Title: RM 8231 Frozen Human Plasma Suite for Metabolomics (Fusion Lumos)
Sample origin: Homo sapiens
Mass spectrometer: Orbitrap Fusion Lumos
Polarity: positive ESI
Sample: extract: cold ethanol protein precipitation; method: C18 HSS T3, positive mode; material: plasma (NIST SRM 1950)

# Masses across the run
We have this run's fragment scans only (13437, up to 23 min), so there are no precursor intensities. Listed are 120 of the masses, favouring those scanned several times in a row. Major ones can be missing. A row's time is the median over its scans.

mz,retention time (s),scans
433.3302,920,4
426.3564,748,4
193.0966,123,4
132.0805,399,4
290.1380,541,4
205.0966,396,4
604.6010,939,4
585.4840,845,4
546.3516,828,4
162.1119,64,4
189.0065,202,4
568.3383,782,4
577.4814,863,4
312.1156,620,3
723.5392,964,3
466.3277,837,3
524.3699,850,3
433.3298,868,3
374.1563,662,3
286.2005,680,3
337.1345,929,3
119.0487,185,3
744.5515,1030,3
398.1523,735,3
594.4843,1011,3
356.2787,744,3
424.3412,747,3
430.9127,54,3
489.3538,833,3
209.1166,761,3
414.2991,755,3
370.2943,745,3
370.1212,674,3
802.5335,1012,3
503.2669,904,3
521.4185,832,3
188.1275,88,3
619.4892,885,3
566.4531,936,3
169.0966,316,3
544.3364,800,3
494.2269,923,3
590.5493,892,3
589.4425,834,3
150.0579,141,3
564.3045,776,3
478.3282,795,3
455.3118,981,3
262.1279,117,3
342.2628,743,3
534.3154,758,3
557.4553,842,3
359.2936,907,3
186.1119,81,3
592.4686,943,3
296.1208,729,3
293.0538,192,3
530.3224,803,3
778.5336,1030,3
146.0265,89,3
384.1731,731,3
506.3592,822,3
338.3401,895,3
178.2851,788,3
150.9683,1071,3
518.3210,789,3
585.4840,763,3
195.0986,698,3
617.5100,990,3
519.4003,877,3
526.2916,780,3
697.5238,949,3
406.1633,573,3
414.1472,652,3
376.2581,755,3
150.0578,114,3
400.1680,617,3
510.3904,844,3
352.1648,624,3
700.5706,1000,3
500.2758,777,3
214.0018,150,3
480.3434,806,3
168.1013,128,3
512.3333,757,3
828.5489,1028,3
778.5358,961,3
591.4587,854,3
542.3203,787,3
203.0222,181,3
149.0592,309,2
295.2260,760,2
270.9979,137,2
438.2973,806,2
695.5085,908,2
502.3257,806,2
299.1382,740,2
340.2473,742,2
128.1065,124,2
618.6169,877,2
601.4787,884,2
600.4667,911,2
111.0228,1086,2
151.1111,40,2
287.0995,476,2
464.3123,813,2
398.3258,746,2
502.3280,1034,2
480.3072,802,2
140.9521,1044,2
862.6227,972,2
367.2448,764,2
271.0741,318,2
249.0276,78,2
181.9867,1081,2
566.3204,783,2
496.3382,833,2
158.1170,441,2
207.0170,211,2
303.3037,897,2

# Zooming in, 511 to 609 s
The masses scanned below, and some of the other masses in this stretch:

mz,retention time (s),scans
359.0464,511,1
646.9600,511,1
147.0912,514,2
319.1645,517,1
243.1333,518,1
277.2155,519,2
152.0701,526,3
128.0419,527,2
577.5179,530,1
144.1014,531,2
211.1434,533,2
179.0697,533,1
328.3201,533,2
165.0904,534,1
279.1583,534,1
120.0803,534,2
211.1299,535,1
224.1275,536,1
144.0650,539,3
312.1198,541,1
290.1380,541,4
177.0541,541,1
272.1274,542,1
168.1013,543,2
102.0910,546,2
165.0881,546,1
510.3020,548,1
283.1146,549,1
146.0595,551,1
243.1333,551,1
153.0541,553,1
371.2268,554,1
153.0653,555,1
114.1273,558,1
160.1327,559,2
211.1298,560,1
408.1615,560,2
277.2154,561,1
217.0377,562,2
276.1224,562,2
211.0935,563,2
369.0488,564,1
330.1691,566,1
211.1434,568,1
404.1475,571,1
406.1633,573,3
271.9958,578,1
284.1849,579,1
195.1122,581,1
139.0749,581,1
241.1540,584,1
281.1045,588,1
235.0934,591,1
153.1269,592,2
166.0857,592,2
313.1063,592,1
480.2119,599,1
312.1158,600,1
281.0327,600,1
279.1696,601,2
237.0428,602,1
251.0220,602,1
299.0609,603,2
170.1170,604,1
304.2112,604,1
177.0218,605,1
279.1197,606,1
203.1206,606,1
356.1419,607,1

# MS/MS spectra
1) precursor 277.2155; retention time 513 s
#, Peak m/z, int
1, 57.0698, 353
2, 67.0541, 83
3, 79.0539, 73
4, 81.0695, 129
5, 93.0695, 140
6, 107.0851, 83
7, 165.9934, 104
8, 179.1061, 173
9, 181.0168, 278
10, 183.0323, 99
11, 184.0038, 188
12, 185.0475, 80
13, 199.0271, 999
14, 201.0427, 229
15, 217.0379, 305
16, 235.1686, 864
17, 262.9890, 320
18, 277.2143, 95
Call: Best ion formula, uncertain: C18H29O2+. Much of the strong signal is not assigned to this ion.

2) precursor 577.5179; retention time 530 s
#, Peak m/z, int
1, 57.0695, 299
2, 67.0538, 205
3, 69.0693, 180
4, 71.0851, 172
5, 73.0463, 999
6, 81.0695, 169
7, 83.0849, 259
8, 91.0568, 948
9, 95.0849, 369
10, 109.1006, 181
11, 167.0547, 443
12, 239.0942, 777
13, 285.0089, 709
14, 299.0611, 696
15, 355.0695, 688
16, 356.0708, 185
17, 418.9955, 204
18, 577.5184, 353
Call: Reads as siloxane background ion.

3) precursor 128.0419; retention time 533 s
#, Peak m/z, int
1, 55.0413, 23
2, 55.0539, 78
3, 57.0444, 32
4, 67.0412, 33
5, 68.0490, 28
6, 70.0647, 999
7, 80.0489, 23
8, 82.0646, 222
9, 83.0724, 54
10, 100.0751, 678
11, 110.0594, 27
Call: By mass alone: 55.0539 C4H7+.

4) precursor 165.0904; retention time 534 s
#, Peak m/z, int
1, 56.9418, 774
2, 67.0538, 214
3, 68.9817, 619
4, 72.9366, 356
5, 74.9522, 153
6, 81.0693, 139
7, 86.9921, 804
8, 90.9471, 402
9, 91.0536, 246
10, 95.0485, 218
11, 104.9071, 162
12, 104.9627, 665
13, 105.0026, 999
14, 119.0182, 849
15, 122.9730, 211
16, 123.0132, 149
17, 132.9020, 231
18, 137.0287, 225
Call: Best ion formula, uncertain: C10H13O2+. Much of the strong signal is not assigned to this ion.

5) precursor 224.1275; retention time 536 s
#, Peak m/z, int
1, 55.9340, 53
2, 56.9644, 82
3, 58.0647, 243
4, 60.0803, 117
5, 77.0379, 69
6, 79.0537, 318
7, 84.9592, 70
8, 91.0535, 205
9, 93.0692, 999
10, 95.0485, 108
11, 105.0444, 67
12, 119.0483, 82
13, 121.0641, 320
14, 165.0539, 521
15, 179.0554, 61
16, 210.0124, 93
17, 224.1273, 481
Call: Ion formula C12H18NO3+; adduct and structure open.
Candidates for C12H18NO3 [M]+, with the chance of each:
- tyrosine betaine, C[N+](C)(C)C(Cc1ccc(O)cc1)C(=O)O (10%)
- C[N+](C)(C)CC(OC(=O)O)c1ccccc1 (in silico) (5%)
- none of these (85%)
Fragment ions:
- 58.0647 = C3H8N+
- 60.0803 = C3H10N+
- 77.0379 = C6H5+
- 79.0537 = C6H7+
- 91.0535 = C7H7+
- 93.0692 = C7H9+
- 95.0485 = C6H7O+
- 119.0483 = C8H7O+
- 121.0641 = C8H9O+
- 165.0539 = C9H9O3+ (C3H9N lost)
- 224.1273 = C12H18NO3+ (precursor)

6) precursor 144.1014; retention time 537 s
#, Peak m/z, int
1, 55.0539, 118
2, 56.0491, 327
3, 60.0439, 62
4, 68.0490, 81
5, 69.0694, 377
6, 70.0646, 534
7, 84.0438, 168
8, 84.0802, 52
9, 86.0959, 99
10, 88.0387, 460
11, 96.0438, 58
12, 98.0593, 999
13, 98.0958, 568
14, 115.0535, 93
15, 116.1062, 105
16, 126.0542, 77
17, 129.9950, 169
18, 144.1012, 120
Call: Ion formula C7H14NO2+; adduct and structure open. May be an in-source fragment.
Fragment ions:
- 55.0539 = C4H7+ (C3H7NO2 lost)
- 56.0491 = C3H6N+ (C4H8O2 lost)
- 60.0439 = C2H6NO+ (C5H8O lost)
- 68.0490 = C4H6N+ (C3H8O2 lost)
- 69.0694 = C5H9+ (C2H5NO2 lost)
- 70.0646 = C4H8N+ (C3H6O2 lost)
- 84.0438 = C4H6NO+ (C3H8O lost)
- 84.0802 = C5H10N+ (C2H4O2 lost)
- 86.0959 = C5H12N+ (C2H2O2 lost)
- 88.0387 = C3H6NO2+ (C4H8 lost)
- 96.0438 = C5H6NO+
- 98.0593 = C5H8NO+ (C2H6O lost)
- 98.0958 = C6H12N+ (CH2O2 lost)
- 116.1062 = C6H14NO+ (CO lost)
- 144.1012 = C7H14NO2+ (precursor)

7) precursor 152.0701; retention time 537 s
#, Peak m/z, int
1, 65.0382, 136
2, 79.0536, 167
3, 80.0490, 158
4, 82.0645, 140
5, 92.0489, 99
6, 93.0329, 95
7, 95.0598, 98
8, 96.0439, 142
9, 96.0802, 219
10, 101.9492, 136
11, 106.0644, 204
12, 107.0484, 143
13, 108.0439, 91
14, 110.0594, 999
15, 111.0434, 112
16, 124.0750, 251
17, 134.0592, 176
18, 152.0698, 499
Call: Ion formula C8H10NO2+; adduct and structure open.
Fragment ions:
- 65.0382 = C5H5+ (C3H5NO2 lost)
- 79.0536 = C6H7+ (C2H3NO2 lost)
- 80.0490 = C5H6N+ (C3H4O2 lost)
- 82.0645 = C5H8N+ (C3H2O2 lost)
- 92.0489 = C6H6N+ (C2H4O2 lost)
- 93.0329 = C6H5O+ (C2H5NO lost)
- 96.0439 = C5H6NO+ (C3H4O lost)
- 96.0802 = C6H10N+ (C2O2 lost)
- 106.0644 = C7H8N+ (CH2O2 lost)
- 107.0484 = C7H7O+ (CH3NO lost)
- 108.0439 = C6H6NO+ (C2H4O lost)
- 110.0594 = C6H8NO+ (C2H2O lost)
- 111.0434 = C6H7O2+ (C2H3N lost)
- 124.0750 = C7H10NO+ (CO lost)
- 134.0592 = C8H8NO+ (H2O lost)
- 152.0698 = C8H10NO2+ (precursor)

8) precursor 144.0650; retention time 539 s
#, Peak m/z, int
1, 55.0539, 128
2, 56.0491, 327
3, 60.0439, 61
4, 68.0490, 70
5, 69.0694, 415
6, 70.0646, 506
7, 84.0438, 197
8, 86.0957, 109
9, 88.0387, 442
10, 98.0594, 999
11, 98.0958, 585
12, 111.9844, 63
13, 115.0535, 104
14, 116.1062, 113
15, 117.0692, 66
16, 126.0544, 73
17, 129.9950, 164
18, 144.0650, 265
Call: Ion formula C6H10NO3+; adduct and structure open.
Fragment ions:
- 55.0539 = C4H7+ (C2H3NO3 lost)
- 56.0491 = C3H6N+ (C3H4O3 lost)
- 60.0439 = C2H6NO+ (C4H4O2 lost)
- 68.0490 = C4H6N+ (C2H4O3 lost)
- 69.0694 = C5H9+ (CHNO3 lost)
- 70.0646 = C4H8N+ (C2H2O3 lost)
- 84.0438 = C4H6NO+ (C2H4O2 lost)
- 88.0387 = C3H6NO2+ (C3H4O lost)
- 98.0594 = C5H8NO+ (CH2O2 lost)
- 126.0544 = C6H8NO2+ (H2O lost)
- 144.0650 = C6H10NO3+ (precursor)

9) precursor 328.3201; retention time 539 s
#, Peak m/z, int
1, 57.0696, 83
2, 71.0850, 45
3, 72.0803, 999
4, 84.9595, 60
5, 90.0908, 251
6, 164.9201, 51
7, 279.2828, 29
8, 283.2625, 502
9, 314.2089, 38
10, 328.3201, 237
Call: Likely formula C20H41NO2 ([M+H]+, ion C20H42NO2+). Likely class: Fatty Acyls.
Candidates for C20H41NO2 [M+H]+, with the chance of each:
- 2-(dimethylamino)ethyl hexadecanoate, CCCCCCCCCCCCCCCC(=O)OCCN(C)C (16%)
- 1-(dimethylamino)ethyl hexadecanoate, CCCCCCCCCCCCCCCC(=O)OC(C)N(C)C (9%)
- none of these (75%)
Fragment ions:
- 57.0696 = C4H9+
- 71.0850 = C5H11+
- 72.0803 = C4H10N+
- 90.0908 = C4H12NO+
- 328.3201 = C20H42NO2+ (precursor)

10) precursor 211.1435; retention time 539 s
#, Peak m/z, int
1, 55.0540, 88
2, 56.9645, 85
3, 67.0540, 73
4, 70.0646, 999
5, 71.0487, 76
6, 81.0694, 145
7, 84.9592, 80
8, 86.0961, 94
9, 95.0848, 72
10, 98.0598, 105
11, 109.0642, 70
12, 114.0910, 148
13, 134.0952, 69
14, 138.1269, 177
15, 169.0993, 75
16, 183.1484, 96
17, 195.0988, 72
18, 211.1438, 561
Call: C11H18N2O2, [M+H]+: Cyclo(proline-leucine) or an isomer (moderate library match). N1C(=O)C2CCCN2C(=O)C1CC(C)C. (Organic acids and derivatives > Carboxylic acids and derivatives).
Fragment ions:
- 70.0646 = C4H8N+
- 86.0961 = C5H12N+
- 98.0598 = C5H8NO+
- 114.0910 = C6H12NO+ (C5H7NO lost)
- 138.1269 = C9H16N+ (C2H3NO2 lost)
- 183.1484 = C10H19N2O+ (CO lost)
- 211.1438 = C11H19N2O2+ (precursor)

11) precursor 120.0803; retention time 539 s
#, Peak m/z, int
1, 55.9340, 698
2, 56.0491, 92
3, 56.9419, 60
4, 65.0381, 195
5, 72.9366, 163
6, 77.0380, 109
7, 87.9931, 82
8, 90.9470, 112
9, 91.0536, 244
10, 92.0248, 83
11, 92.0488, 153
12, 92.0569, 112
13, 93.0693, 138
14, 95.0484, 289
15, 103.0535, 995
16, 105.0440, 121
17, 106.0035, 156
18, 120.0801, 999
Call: Ion formula C8H10N+; adduct and structure open.
Fragment ions:
- 56.0491 = C3H6N+ (C5H4 lost)
- 65.0381 = C5H5+ (C3H5N lost)
- 77.0380 = C6H5+ (C2H5N lost)
- 91.0536 = C7H7+ (CH3N lost)
- 92.0488 = C6H6N+ (C2H4 lost)
- 93.0693 = C7H9+ (HCN lost)
- 103.0535 = C8H7+ (NH3 lost)
- 120.0801 = C8H10N+ (precursor)

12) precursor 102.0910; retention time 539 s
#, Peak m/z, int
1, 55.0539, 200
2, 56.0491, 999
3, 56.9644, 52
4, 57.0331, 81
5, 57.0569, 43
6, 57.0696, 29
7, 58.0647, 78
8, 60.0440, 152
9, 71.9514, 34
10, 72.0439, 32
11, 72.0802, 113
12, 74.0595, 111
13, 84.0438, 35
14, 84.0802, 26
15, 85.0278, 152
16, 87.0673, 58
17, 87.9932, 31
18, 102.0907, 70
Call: Ion formula C5H12NO+; adduct and structure open. May be an in-source fragment.
Fragment ions:
- 55.0539 = C4H7+ (CH5NO lost)
- 56.0491 = C3H6N+ (C2H6O lost)
- 57.0331 = C3H5O+ (C2H7N lost)
- 58.0647 = C3H8N+ (C2H4O lost)
- 60.0440 = C2H6NO+ (C3H6 lost)
- 72.0802 = C4H10N+ (CH2O lost)
- 74.0595 = C3H8NO+ (C2H4 lost)
- 102.0907 = C5H12NO+ (precursor)

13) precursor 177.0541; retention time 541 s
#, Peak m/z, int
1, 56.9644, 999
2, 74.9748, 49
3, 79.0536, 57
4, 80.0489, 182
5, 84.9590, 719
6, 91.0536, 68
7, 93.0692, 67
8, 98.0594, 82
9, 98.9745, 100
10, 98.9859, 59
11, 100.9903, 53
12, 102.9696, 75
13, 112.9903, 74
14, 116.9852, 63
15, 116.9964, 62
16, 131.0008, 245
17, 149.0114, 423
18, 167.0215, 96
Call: Likely calcium adduct ion: CaC4H13N2O3+.

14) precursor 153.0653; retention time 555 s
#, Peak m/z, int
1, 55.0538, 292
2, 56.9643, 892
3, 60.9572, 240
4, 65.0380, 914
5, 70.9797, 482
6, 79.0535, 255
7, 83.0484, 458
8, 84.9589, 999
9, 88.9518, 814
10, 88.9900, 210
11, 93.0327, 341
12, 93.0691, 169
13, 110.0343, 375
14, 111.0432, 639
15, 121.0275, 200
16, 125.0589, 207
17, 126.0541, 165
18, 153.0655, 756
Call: Best ion formula, uncertain: C7H9N2O2+. The call may need more than this one scan.

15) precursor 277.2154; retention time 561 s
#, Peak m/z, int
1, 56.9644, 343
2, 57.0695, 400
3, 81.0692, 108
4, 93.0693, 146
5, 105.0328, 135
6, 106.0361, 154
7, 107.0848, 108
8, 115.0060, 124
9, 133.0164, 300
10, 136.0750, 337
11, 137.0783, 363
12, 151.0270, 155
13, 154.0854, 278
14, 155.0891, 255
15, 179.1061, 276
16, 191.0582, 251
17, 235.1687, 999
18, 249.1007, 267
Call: Ion formula C18H29O2+; adduct and structure open. This scan alone may not settle the call. Much of the strong signal is not assigned to this ion.

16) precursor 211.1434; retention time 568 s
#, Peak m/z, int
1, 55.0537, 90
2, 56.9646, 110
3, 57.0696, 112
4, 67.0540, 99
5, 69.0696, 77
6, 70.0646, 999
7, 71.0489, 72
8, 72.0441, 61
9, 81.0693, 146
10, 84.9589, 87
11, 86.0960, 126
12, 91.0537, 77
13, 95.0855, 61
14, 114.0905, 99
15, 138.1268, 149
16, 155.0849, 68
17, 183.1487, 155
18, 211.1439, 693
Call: Likely Cyclo(proline-leucine), CC(C)CC1NC(=O)C2CCCN2C1=O or a close isomer (C11H18N2O2, [M+H]+). Likely class: Carboxylic acids and derivatives.
Fragment ions:
- 55.0537 = C4H7+
- 57.0696 = C4H9+
- 67.0540 = C5H7+
- 69.0696 = C5H9+
- 70.0646 = C4H8N+
- 71.0489 = C4H7O+
- 72.0441 = C3H6NO+
- 81.0693 = C6H9+
- 86.0960 = C5H12N+
- 91.0537 = C7H7+
- 95.0855 = C7H11+
- 114.0905 = C6H12NO+ (C5H7NO lost)
- 138.1268 = C9H16N+ (C2H3NO2 lost)
- 183.1487 = C10H19N2O+ (CO lost)
- 211.1439 = C11H19N2O2+ (precursor)

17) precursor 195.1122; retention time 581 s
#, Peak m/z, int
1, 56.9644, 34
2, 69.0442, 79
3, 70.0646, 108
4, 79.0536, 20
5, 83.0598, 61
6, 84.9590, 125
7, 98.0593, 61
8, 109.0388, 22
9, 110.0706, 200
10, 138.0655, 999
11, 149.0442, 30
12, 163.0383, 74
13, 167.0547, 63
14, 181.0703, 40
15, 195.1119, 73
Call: Best ion formula, uncertain: C10H15N2O2+. This ion alone may not settle the call. Much of the strong signal is not assigned to this ion.

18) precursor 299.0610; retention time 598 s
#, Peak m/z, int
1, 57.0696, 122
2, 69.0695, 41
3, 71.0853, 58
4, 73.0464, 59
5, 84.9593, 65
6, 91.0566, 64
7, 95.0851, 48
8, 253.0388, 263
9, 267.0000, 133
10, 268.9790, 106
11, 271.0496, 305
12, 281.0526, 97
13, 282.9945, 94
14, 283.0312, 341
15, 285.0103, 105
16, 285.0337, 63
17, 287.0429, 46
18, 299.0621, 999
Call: By mass alone: 95.0851 C7H11+, 71.0853 C5H11+, 69.0695 C5H9+, 57.0696 C4H9+.

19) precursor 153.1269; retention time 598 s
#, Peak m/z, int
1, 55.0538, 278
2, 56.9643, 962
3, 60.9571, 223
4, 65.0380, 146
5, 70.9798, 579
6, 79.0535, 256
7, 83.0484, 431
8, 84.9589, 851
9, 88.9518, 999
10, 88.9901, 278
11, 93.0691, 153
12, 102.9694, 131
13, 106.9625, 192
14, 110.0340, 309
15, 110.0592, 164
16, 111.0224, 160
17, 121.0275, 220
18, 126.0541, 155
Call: Likely formula C10H16O ([M+H]+, ion C10H17O+). Much of the strong signal is not assigned to this ion.

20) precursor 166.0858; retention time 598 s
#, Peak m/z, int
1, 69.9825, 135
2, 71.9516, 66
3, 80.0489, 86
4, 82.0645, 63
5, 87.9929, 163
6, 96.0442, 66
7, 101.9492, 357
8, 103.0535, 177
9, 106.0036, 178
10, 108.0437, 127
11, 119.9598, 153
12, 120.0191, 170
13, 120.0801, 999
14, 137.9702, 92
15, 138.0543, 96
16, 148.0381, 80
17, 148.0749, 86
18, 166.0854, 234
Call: [M+H]+ of C9H11NO2; best candidate, uncertain: Phenylalanine, NC(Cc1ccccc1)C(=O)O.
Candidates for C9H11NO2 [M+H]+, with the chance of each:
- Phenylalanine, NC(Cc1ccccc1)C(=O)O (59%)
- none of these (41%)
Fragment ions:
- 80.0489 = C5H6N+ (C4H6O2 lost)
- 82.0645 = C5H8N+ (C4H4O2 lost)
- 96.0442 = C5H6NO+ (C4H6O lost)
- 103.0535 = C8H7+ (CH5NO2 lost)
- 108.0437 = C6H6NO+ (C3H6O lost)
- 120.0191 = C7H4O2+•
- 120.0801 = C8H10N+ (CH2O2 lost)
- 138.0543 = C7H8NO2+ (C2H4 lost)
- 148.0749 = C9H10NO+ (H2O lost)
- 166.0854 = C9H12NO2+ (precursor)

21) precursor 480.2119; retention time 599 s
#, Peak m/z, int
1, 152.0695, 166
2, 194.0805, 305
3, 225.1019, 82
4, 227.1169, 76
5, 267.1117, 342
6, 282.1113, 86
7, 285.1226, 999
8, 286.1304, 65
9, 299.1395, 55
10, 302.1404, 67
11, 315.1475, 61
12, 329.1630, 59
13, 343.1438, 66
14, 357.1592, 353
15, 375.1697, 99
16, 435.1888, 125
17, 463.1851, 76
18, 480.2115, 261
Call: Likely formula C26H29N3O6 ([M+H]+, ion C26H30N3O6+). Likely class: Tetrapyrroles and derivatives.
Candidates for C26H29N3O6 [M+H]+, with the chance of each:
- C=CC1=C(C)C(=Cc2[nH]c(Cc3[nH]c(C=O)c(C)c3CCC(=O)O)c(CCC(=O)O)c2C)NC1=O (11%)
- C=CC1=C(C)C(=O)NC1=Cc1[nH]c(Cc2[nH]c(C=O)c(C)c2CCC(=O)O)c(CCC(=O)O)c1C (9%)
- none of these (80%)
Fragment ions:
- 152.0695 = C8H10NO2+
- 194.0805 = C10H12NO3+
- 227.1169 = C14H15N2O+
- 267.1117 = C16H15N2O2+
- 282.1113 = C17H16NO3+
- 285.1226 = C16H17N2O3+
- 315.1475 = C21H19N2O+
- 329.1630 = C22H21N2O+
- 435.1888 = C25H27N2O5+ (CH3NO lost)
- 463.1851 = C26H27N2O6+ (NH3 lost)
- 480.2115 = C26H30N3O6+ (precursor)

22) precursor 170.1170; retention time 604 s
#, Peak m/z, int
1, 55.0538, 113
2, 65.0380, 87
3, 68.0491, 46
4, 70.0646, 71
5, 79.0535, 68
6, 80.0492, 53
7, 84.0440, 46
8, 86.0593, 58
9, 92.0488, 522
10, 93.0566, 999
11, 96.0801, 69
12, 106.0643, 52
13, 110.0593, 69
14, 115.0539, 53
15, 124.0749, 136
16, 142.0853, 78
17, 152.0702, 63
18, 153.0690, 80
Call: Ion formula C9H16NO2+; adduct and structure open.
Fragment ions:
- 55.0538 = C4H7+
- 65.0380 = C5H5+
- 68.0491 = C4H6N+
- 70.0646 = C4H8N+
- 79.0535 = C6H7+ (C3H9NO2 lost)
- 80.0492 = C5H6N+ (C4H10O2 lost)
- 84.0440 = C4H6NO+ (C5H10O lost)
- 86.0593 = C4H8NO+ (C5H8O lost)
- 92.0488 = C6H6N+
- 93.0566 = C6H7N+•
- 96.0801 = C6H10N+ (C3H6O2 lost)
- 106.0643 = C7H8N+
- 110.0593 = C6H8NO+ (C3H8O lost)
- 124.0749 = C7H10NO+ (C2H6O lost)
- 142.0853 = C7H12NO2+ (C2H4 lost)

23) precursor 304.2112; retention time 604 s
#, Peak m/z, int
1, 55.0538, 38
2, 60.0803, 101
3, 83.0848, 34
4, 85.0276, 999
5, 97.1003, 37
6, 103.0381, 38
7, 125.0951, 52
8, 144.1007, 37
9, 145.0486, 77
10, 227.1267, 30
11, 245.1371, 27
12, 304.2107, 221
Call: CAR 8:0;O, C15H29NO5, [M+H]+; acylcarnitine by its class-specific fragments.
Fragment ions:
- 60.0803 = C3H10N+
- 85.0276 = C4H5O2+
- 125.0951 = C8H13O+
- 145.0486 = C6H9O4+
- 304.2107 = C15H30NO5+ (precursor)

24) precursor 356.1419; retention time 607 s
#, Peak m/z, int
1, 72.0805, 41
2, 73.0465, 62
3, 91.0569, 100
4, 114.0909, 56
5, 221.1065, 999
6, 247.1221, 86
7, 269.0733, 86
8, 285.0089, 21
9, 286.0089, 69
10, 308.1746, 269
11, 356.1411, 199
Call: Ion formula C19H22N3O2S+; adduct and structure open. Likely class: Benzothiazepines.
Fragment ions:
- 72.0805 = C4H10N+
- 91.0569 = C4H11S+
- 114.0909 = C6H12NO+
- 221.1065 = C15H13N2+
- 247.1221 = C17H15N2+
- 269.0733 = C15H13N2OS+ (C4H9NO lost)
- 308.1746 = C19H22N3O+ (OS lost)
- 356.1411 = C19H22N3O2S+ (precursor)

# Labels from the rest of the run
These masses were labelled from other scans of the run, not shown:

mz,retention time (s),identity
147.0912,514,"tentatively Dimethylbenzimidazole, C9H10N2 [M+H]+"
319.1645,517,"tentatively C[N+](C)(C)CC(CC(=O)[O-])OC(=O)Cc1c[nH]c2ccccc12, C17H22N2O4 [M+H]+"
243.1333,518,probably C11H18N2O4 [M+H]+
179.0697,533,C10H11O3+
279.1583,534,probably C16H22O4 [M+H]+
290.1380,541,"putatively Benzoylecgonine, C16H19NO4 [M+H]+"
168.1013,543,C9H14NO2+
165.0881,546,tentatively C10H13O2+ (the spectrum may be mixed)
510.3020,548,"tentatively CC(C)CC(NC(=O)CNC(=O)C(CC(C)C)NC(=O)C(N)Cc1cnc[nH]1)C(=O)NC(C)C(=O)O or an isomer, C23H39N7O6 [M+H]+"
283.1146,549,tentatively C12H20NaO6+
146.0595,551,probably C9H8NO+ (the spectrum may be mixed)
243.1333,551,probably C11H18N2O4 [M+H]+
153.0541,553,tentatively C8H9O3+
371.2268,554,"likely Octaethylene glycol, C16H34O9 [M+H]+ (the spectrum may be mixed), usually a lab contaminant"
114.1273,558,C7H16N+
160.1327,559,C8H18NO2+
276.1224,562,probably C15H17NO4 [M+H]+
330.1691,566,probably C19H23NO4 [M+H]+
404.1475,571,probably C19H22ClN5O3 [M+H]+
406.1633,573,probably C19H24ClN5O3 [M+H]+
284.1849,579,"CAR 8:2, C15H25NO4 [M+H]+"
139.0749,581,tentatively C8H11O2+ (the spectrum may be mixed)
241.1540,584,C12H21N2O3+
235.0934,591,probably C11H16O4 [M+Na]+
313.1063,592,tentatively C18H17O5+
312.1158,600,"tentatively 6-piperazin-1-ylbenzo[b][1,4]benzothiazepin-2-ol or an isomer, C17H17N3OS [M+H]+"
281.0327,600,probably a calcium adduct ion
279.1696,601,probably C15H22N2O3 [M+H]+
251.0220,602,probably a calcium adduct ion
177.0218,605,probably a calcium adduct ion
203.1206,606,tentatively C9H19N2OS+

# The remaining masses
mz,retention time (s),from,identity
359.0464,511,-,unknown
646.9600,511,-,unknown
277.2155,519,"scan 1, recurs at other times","tentatively C18H29O2+ (the spectrum may be mixed) (perhaps background, or a peak's tail)"
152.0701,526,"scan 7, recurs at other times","C8H10NO2+ (perhaps background, or a peak's tail)"
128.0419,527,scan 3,unknown
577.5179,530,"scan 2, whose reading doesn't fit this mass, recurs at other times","unknown (perhaps background, or a peak's tail)"
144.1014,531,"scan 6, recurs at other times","C7H14NO2+ (perhaps background, or a peak's tail)"
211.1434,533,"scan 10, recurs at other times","tentatively Cyclo(proline-leucine) or an isomer, C11H18N2O2 [M+H]+ (perhaps background, or a peak's tail)"
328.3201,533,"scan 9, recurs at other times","probably C20H41NO2 [M+H]+ (perhaps background, or a peak's tail)"
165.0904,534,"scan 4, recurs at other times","tentatively C10H13O2+ (the spectrum may be mixed) (perhaps background, or a peak's tail)"
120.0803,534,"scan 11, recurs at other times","C8H10N+ (perhaps background, or a peak's tail)"
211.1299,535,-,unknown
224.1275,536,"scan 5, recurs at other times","C12H18NO3+ (perhaps background, or a peak's tail)"
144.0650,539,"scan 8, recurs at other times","C6H10NO3+ (perhaps background, or a peak's tail)"
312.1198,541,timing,probably [M+Na]+ of the molecule that gives 290.1380 (putatively Benzoylecgonine)
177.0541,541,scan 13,probably a calcium adduct ion
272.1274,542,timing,probably [M+H-H2O]+ of the molecule that gives 290.1380 (putatively Benzoylecgonine)
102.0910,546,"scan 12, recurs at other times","C5H12NO+ (perhaps background, or a peak's tail)"
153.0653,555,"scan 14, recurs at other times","tentatively C7H9N2O2+ (perhaps background, or a peak's tail)"
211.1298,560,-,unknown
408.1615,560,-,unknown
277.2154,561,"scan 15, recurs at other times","probably C18H29O2+ (the spectrum may be mixed) (perhaps background, or a peak's tail)"
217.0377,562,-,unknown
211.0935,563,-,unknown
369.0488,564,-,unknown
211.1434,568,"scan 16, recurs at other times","likely Cyclo(proline-leucine) or an isomer, C11H18N2O2 [M+H]+ (perhaps background, or a peak's tail)"
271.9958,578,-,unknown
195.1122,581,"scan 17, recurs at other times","tentatively C10H15N2O2+ (the spectrum may be mixed) (perhaps background, or a peak's tail)"
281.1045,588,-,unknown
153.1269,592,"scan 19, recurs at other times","probably C10H16O [M+H]+ (the spectrum may be mixed) (perhaps background, or a peak's tail)"
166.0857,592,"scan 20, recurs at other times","tentatively Phenylalanine, C9H11NO2 [M+H]+ (perhaps background, or a peak's tail)"
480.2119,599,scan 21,probably C26H29N3O6 [M+H]+
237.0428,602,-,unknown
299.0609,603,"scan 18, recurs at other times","unknown (perhaps background, or a peak's tail)"
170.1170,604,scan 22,C9H16NO2+
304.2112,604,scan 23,"CAR 8:0;O, C15H29NO5 [M+H]+"
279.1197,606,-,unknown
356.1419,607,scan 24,C19H22N3O2S+

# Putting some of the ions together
- At 541 s, 3 masses probably come from one molecule, putatively Benzoylecgonine (C16H19NO4): 290.1380 [M+H]+, 312.1198 [M+Na]+ and 272.1274 [M+H-H2O]+.